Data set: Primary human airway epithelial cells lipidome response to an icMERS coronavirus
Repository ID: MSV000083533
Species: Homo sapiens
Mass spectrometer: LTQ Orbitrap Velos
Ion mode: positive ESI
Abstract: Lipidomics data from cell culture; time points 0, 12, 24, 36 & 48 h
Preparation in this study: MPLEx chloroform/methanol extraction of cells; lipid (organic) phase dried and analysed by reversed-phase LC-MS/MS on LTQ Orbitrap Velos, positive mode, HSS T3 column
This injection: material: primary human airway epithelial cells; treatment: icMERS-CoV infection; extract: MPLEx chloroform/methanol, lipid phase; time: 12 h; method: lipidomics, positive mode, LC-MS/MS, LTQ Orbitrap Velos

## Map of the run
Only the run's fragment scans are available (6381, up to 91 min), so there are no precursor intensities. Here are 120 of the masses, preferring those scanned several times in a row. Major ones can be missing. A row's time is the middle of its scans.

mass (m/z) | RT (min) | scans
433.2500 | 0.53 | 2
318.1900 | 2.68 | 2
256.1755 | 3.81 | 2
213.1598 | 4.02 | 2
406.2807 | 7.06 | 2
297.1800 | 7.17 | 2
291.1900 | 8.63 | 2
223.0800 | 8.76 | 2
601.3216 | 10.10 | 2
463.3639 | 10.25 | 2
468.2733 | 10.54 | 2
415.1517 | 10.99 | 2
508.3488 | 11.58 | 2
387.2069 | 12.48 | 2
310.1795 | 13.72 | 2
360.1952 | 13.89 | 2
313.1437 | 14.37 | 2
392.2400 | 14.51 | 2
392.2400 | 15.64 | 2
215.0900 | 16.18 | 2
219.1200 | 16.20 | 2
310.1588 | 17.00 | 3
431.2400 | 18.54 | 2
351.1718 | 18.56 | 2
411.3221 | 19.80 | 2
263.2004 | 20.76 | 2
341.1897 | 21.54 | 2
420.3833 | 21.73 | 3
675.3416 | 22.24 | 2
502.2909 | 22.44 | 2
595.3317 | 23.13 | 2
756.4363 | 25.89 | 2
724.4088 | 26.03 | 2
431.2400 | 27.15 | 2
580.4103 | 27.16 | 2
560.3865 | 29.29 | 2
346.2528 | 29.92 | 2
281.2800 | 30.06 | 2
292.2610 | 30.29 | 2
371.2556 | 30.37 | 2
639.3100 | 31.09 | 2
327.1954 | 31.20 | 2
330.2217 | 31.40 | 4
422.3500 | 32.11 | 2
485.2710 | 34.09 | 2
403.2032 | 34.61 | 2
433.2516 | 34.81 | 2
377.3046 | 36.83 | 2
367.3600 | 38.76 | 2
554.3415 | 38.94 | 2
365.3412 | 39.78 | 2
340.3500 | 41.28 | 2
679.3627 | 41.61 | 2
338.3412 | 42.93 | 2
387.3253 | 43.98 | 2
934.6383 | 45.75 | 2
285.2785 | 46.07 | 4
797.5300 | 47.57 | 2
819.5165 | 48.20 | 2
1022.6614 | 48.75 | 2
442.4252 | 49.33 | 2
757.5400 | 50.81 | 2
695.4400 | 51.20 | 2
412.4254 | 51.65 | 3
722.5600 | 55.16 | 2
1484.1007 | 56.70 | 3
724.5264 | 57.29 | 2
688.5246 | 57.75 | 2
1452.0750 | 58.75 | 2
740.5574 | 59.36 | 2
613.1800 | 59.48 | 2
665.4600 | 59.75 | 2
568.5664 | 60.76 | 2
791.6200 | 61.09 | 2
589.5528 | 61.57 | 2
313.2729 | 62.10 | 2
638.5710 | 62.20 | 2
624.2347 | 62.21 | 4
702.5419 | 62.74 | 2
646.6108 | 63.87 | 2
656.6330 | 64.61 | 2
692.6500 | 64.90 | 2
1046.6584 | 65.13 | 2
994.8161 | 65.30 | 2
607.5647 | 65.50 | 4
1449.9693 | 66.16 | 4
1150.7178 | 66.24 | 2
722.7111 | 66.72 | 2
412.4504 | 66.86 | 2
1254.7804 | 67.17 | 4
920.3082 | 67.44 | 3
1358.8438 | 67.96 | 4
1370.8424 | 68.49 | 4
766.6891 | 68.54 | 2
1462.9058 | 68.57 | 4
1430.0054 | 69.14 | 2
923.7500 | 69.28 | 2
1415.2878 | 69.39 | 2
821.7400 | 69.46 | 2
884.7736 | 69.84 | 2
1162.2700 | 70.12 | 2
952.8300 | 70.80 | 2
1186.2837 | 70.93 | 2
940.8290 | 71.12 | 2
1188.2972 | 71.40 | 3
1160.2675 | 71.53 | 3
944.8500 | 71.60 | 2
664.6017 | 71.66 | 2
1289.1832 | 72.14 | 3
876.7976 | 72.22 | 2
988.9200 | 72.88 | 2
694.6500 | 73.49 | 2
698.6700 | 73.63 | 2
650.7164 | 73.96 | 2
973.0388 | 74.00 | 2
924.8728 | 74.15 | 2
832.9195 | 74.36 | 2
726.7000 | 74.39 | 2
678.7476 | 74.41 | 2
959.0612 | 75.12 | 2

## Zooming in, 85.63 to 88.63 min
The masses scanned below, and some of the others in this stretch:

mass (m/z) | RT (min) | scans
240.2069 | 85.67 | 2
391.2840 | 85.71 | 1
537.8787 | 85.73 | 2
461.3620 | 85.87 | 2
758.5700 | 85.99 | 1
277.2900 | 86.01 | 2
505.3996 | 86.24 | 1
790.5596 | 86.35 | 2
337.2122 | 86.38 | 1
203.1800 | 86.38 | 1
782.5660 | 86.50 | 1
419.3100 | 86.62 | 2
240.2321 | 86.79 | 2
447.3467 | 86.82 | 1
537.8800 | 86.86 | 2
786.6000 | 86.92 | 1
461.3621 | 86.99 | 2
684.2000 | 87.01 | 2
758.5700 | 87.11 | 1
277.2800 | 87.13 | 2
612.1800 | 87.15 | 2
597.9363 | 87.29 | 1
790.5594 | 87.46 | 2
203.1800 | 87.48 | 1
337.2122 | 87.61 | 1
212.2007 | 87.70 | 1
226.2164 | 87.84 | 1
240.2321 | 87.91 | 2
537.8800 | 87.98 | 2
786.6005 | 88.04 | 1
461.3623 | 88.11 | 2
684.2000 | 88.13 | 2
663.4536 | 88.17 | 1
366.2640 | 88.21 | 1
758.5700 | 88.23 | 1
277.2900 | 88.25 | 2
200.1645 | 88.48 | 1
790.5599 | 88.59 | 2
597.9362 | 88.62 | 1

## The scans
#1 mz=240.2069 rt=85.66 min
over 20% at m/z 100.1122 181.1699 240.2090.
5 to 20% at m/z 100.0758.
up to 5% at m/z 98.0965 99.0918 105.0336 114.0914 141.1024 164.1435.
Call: Formula only (level 4): C13H25N3O, [M+H]+.
Annotated peaks: 100.0758 C5H10NO+; 100.1122 C6H14N+; 164.1435 C11H18N+ (C2H8N2O lost); 181.1699 C11H21N2+ (C2H5NO lost); 240.2090 precursor

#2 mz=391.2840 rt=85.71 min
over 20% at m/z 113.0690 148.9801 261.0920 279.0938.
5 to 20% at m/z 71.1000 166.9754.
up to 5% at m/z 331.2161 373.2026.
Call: Tentative composition C24H39O4+. This scan alone may not settle the call. Much of the strong signal is not assigned to this ion.

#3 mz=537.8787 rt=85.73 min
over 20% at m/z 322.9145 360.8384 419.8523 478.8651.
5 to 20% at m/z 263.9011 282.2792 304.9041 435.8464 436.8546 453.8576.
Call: Reads as inorganic or metal-containing ion. Confidence 0.80.

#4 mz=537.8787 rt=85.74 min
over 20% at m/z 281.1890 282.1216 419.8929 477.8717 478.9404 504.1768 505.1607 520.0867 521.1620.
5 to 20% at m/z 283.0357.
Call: Reads as inorganic or metal-containing ion. This scan alone may not settle the call. Confidence 0.78.

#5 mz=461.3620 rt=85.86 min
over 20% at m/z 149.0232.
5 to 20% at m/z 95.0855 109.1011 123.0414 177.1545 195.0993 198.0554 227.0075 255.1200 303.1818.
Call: Tentative composition C29H49O4+. This scan alone may not settle the call. Confidence 0.77.
Annotated peaks: 95.0855 C7H11+; 109.1011 C8H13+; 149.0232 C8H5O3+
Possible structures for C29H48O4 [M+H]+ (probability): 1-O-decyl 2-O-undecyl benzene-1,2-dicarboxylate, CCCCCCCCCCCOC(=O)c1ccccc1C(=O)OCCCCCCCCCC, p=0.12; 1-O-decyl 2-O-(9-methyldecyl) benzene-1,2-dicarboxylate, CCCCCCCCCCOC(=O)c1ccccc1C(=O)OCCCCCCCCC(C)C, p=0.05; 2-O-(8-methylnonyl) 1-O-undecyl benzene-1,2-dicarboxylate, CCCCCCCCCCCOC(=O)c1ccccc1C(=O)OCCCCCCCC(C)C, p=0.03; 1-O-hexadecyl 2-O-(3-methylbutyl) benzene-1,2-dicarboxylate, CCCCCCCCCCCCCCCCOC(=O)c1ccccc1C(=O)OCCC(C)C, p=0.03; 2-O-hexan-3-yl 1-O-pentadecyl benzene-1,2-dicarboxylate, CCCCCCCCCCCCCCCOC(=O)c1ccccc1C(=O)OC(CC)CCC, p=0.03; none of these, p=0.74

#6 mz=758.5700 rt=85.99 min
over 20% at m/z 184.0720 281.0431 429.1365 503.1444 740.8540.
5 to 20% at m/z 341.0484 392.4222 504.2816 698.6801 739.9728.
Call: [M+H]+ of PC 34:2, C42H80NO8P (rule-based lipid annotation). Only the total of carbons and double bonds is known.

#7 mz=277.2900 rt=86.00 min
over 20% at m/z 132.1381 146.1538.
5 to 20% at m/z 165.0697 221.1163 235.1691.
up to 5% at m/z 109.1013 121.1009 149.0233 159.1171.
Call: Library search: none. No formula scored well.

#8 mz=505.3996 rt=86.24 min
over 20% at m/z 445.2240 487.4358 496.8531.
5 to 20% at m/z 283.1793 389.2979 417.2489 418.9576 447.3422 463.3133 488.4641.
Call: Tentative composition C30H53N2O4+. This scan alone may not settle the call. Much of the strong signal is not assigned to this ion.

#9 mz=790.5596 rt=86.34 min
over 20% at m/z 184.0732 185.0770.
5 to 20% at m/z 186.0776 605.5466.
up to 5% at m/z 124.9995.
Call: Ion C42H81NO10P+, likely [M+H]+ of C42H80NO10P; structure open. Confidence 0.93. Class: Glycerophospholipids.
Annotated peaks: 184.0732 C5H15NO4P+; 605.5466 C39H73O4+

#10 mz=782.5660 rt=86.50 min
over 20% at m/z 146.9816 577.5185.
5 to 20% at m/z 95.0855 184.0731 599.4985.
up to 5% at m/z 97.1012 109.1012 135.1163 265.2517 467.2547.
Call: Likely the lipid PC 34:1 (C42H82NO8P, [M+Na]+). Confidence 0.90.
Annotated peaks: 95.0855 C7H11+; 97.1012 C7H13+; 109.1012 C8H13+; 146.9816 C2H5NaO4P+

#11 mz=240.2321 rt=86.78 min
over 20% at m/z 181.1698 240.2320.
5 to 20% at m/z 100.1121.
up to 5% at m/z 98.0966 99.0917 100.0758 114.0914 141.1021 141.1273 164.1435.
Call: Tentative composition C15H30NO+.

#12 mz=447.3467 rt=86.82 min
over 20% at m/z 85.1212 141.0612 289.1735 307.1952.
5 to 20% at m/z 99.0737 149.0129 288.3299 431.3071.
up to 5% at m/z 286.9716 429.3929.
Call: Tentative composition C28H47O4+. Much of the strong signal is not assigned to this ion.

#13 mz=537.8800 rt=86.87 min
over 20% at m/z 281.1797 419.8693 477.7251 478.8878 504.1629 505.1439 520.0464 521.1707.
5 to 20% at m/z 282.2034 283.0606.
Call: Reads as inorganic or metal-containing ion. This scan alone may not settle the call. Confidence 0.78.

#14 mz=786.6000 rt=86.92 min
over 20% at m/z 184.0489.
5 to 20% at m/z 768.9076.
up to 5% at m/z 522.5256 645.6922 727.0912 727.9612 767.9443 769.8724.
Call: Tentative composition C44H85NO8P+. This scan alone may not settle the call. Confidence 0.69.

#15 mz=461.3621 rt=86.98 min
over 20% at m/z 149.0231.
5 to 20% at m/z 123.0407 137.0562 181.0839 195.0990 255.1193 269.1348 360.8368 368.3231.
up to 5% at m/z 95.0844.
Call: Tentative composition C29H49O4+. This scan alone may not settle the call. Confidence 0.69.
Annotated peaks: 149.0231 C8H5O3+
Possible structures for C29H48O4 [M+H]+ (probability): 1-O-decyl 2-O-undecyl benzene-1,2-dicarboxylate, CCCCCCCCCCCOC(=O)c1ccccc1C(=O)OCCCCCCCCCC, p=0.10; 1-O-decyl 2-O-(9-methyldecyl) benzene-1,2-dicarboxylate, CCCCCCCCCCOC(=O)c1ccccc1C(=O)OCCCCCCCCC(C)C, p=0.04; CCCCCCCCCCCCCCOC(=O)c1ccccc1C(=O)OC(C)CCC(C)C, p=0.03; 2-O-(8-methylnonyl) 1-O-undecyl benzene-1,2-dicarboxylate, CCCCCCCCCCCOC(=O)c1ccccc1C(=O)OCCCCCCCC(C)C, p=0.03; none of these, p=0.80

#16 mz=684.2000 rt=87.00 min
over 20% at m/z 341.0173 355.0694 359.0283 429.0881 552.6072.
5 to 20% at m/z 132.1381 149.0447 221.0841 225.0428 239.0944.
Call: Reads as siloxane background ion. Confidence 0.95.

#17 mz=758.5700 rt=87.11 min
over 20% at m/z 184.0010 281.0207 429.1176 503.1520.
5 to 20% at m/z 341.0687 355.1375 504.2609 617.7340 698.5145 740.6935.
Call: Tentative composition C42H81NO8P+.

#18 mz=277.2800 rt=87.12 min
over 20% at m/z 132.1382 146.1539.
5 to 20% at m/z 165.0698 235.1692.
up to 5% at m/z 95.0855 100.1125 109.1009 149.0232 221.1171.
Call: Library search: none. No formula scored well.

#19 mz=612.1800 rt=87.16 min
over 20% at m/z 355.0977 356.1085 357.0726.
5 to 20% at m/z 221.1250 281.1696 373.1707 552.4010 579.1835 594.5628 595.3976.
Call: Reads as siloxane background ion. This scan alone may not settle the call. Confidence 0.93.

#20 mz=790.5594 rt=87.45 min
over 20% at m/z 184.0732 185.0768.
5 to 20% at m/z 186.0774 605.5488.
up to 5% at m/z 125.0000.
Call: Ion C42H81NO10P+, likely [M+H]+ of C42H80NO10P; structure open. Confidence 0.93. Class: Glycerophospholipids.
Annotated peaks: 184.0732 C5H15NO4P+; 605.5488 C39H73O4+

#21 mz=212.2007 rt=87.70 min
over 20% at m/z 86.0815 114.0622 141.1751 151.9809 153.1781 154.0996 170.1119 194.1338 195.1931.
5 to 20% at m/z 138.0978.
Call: Tentative composition C13H26NO+. Much of the strong signal is not assigned to this ion.

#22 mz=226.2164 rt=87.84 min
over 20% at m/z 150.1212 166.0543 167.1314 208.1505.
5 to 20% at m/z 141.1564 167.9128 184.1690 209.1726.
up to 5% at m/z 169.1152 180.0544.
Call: Tentative composition C14H28NO+. This scan alone may not settle the call. Much of the strong signal is not assigned to this ion.

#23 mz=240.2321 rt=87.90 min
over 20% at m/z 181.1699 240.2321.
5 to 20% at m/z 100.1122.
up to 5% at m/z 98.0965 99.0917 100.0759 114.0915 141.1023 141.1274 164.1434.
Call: Tentative composition C15H30NO+.

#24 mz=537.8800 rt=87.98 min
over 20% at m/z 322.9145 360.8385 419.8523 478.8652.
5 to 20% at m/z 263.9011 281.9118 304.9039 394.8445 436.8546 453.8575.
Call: Reads as inorganic or metal-containing ion. Confidence 0.80.

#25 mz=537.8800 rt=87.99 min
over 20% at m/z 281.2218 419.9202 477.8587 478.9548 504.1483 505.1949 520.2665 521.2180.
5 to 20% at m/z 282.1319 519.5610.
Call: Reads as inorganic or metal-containing ion. This scan alone may not settle the call. Confidence 0.78.

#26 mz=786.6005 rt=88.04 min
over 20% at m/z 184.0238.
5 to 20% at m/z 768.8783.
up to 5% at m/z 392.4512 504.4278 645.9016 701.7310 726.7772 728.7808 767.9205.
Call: Tentative composition C44H85NO8P+. This scan alone may not settle the call. Confidence 0.76.
Annotated peaks: 184.0238 C7H6NO5+

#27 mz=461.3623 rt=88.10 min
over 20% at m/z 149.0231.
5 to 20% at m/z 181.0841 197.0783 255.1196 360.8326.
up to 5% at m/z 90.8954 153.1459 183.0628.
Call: Ion C29H49O4+, likely [M+H]+ of C29H48O4; structure open. Confidence 0.78. Class: Benzene and substituted derivatives. This scan alone may not settle the call.
Annotated peaks: 149.0231 C8H5O3+
Possible structures for C29H48O4 [M+H]+ (probability): 1-O-decyl 2-O-undecyl benzene-1,2-dicarboxylate, CCCCCCCCCCCOC(=O)c1ccccc1C(=O)OCCCCCCCCCC, p=0.11; 2-henicosoxycarbonylbenzoic acid, CCCCCCCCCCCCCCCCCCCCCOC(=O)c1ccccc1C(=O)O, p=0.10; none of these, p=0.79

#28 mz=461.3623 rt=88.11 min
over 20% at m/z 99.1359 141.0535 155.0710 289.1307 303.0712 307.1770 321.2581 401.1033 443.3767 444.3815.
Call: Tentative composition C29H49O4+. This scan alone may not settle the call. Much of the strong signal is not assigned to this ion.

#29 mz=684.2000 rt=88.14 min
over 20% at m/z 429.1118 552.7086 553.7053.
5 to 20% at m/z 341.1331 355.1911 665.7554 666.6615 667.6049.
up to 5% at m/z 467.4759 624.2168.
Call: Reads as siloxane background ion. This scan alone may not settle the call. Confidence 0.93.

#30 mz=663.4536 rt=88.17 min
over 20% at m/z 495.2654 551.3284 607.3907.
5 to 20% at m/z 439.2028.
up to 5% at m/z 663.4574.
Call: [M+H]+ of C42H63O4P, probably Tris(2,4-di-tert-butylphenyl)phosphate, CC(C)(C)c1ccc(OP(=O)(Oc2ccc(C(C)(C)C)cc2C(C)(C)C)Oc2ccc(C(C)(C)C)cc2C(C)(C)C)c(C(C)(C)C)c1. Confidence 0.80. Class: Organic phosphoric acids and derivatives.
Annotated peaks: 439.2028 C26H32O4P+; 495.2654 C30H40O4P+; 551.3284 C34H48O4P+; 607.3907 C38H56O4P+ (C4H8 lost); 663.4574 precursor
Possible structures for C42H63O4P [M+H]+ (probability): Tris(2,4-di-tert-butylphenyl)phosphate, CC(C)(C)c1ccc(OP(=O)(Oc2ccc(C(C)(C)C)cc2C(C)(C)C)Oc2ccc(C(C)(C)C)cc2C(C)(C)C)c(C(C)(C)C)c1, p=0.80; tris(3,5-ditert-butylphenyl) phosphate, CC(C)(C)c1cc(OP(=O)(Oc2cc(C(C)(C)C)cc(C(C)(C)C)c2)Oc2cc(C(C)(C)C)cc(C(C)(C)C)c2)cc(C(C)(C)C)c1, p=0.04; none of these, p=0.16

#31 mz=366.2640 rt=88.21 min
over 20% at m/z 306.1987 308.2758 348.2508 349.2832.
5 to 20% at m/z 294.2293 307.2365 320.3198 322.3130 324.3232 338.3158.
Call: Tentative composition C21H36NO4+. Much of the strong signal is not assigned to this ion.

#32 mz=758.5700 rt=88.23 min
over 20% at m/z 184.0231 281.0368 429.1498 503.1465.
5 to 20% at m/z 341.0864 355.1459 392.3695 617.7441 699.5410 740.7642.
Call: Tentative composition C42H81NO8P+.

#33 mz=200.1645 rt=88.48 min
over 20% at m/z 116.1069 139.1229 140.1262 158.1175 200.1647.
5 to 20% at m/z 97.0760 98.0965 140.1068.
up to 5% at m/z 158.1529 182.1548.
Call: Ion C11H22NO2+, likely [M+H]+ of C11H21NO2; structure open. Confidence 0.74.
Annotated peaks: 98.0965 C6H12N+; 116.1069 C6H14NO+ (C5H8O lost); 140.1068 C8H14NO+ (C3H8O lost); 158.1175 C8H16NO2+ (C3H6 lost); 200.1647 precursor

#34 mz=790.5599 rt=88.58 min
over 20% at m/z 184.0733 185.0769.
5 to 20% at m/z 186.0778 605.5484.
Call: Ion C42H81NO10P+, likely [M+H]+ of C42H80NO10P; structure open. Confidence 0.92. Class: Glycerophospholipids.
Annotated peaks: 184.0733 C5H15NO4P+; 605.5484 C39H73O4+

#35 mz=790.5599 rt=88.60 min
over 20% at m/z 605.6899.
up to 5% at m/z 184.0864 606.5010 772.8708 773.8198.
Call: Composition C42H81NO10P+; not identified further. This scan alone may not settle the call. Much of the strong signal is not assigned to this ion.

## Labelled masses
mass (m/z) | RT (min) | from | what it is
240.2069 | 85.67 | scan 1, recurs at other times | probably C13H25N3O [M+H]+ (perhaps background, or a peak's tail)
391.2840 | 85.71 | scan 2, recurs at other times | tentatively C24H39O4+ (the spectrum may be mixed) (perhaps background, or a peak's tail)
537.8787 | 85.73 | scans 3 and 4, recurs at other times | probably an inorganic or metal-containing ion (perhaps background, or a peak's tail)
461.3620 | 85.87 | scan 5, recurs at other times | tentatively C29H49O4+ (perhaps background, or a peak's tail)
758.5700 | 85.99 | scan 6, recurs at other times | PC 34:2, C42H80NO8P [M+H]+ (perhaps background, or a peak's tail)
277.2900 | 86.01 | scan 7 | not assigned
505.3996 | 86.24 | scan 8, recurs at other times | tentatively C30H53N2O4+ (the spectrum may be mixed) (perhaps background, or a peak's tail)
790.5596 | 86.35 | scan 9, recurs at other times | probably C42H80NO10P [M+H]+ (perhaps background, or a peak's tail)
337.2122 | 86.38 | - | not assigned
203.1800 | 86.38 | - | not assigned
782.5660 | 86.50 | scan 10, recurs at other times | likely PC 34:1, C42H82NO8P [M+Na]+ (perhaps background, or a peak's tail)
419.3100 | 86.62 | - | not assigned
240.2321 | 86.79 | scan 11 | tentatively C15H30NO+
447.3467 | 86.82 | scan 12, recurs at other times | tentatively C28H47O4+ (the spectrum may be mixed) (perhaps background, or a peak's tail)
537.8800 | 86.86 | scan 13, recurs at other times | probably an inorganic or metal-containing ion (perhaps background, or a peak's tail)
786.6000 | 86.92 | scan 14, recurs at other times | tentatively C44H85NO8P+ (perhaps background, or a peak's tail)
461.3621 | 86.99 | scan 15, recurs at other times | tentatively C29H49O4+ (perhaps background, or a peak's tail)
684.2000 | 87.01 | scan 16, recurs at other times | probably a siloxane background ion (perhaps background, or a peak's tail)
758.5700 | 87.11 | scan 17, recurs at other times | tentatively C42H81NO8P+ (perhaps background, or a peak's tail)
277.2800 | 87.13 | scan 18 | not assigned
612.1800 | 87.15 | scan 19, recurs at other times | probably a siloxane background ion (perhaps background, or a peak's tail)
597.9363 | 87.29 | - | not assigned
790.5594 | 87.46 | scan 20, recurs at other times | probably C42H80NO10P [M+H]+ (perhaps background, or a peak's tail)
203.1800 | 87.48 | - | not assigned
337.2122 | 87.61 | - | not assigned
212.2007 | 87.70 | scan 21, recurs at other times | tentatively C13H26NO+ (the spectrum may be mixed) (perhaps background, or a peak's tail)
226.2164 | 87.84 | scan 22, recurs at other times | tentatively C14H28NO+ (the spectrum may be mixed) (perhaps background, or a peak's tail)
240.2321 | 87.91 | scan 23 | tentatively C15H30NO+
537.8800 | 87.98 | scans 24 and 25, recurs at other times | probably an inorganic or metal-containing ion (perhaps background, or a peak's tail)
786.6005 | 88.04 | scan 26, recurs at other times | tentatively C44H85NO8P+ (perhaps background, or a peak's tail)
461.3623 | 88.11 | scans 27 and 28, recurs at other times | probably C29H48O4 [M+H]+ (perhaps background, or a peak's tail)
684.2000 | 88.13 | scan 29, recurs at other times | probably a siloxane background ion (perhaps background, or a peak's tail)
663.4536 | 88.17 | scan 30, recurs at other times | likely Tris(2,4-di-tert-butylphenyl)phosphate, C42H63O4P [M+H]+, usually a lab contaminant (perhaps background, or a peak's tail)
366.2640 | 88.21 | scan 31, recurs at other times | tentatively C21H36NO4+ (the spectrum may be mixed) (perhaps background, or a peak's tail)
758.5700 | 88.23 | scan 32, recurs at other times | tentatively C42H81NO8P+ (perhaps background, or a peak's tail)
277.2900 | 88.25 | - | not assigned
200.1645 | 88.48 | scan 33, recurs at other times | probably C11H21NO2 [M+H]+ (perhaps background, or a peak's tail)
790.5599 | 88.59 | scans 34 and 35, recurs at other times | probably C42H80NO10P [M+H]+ (perhaps background, or a peak's tail)
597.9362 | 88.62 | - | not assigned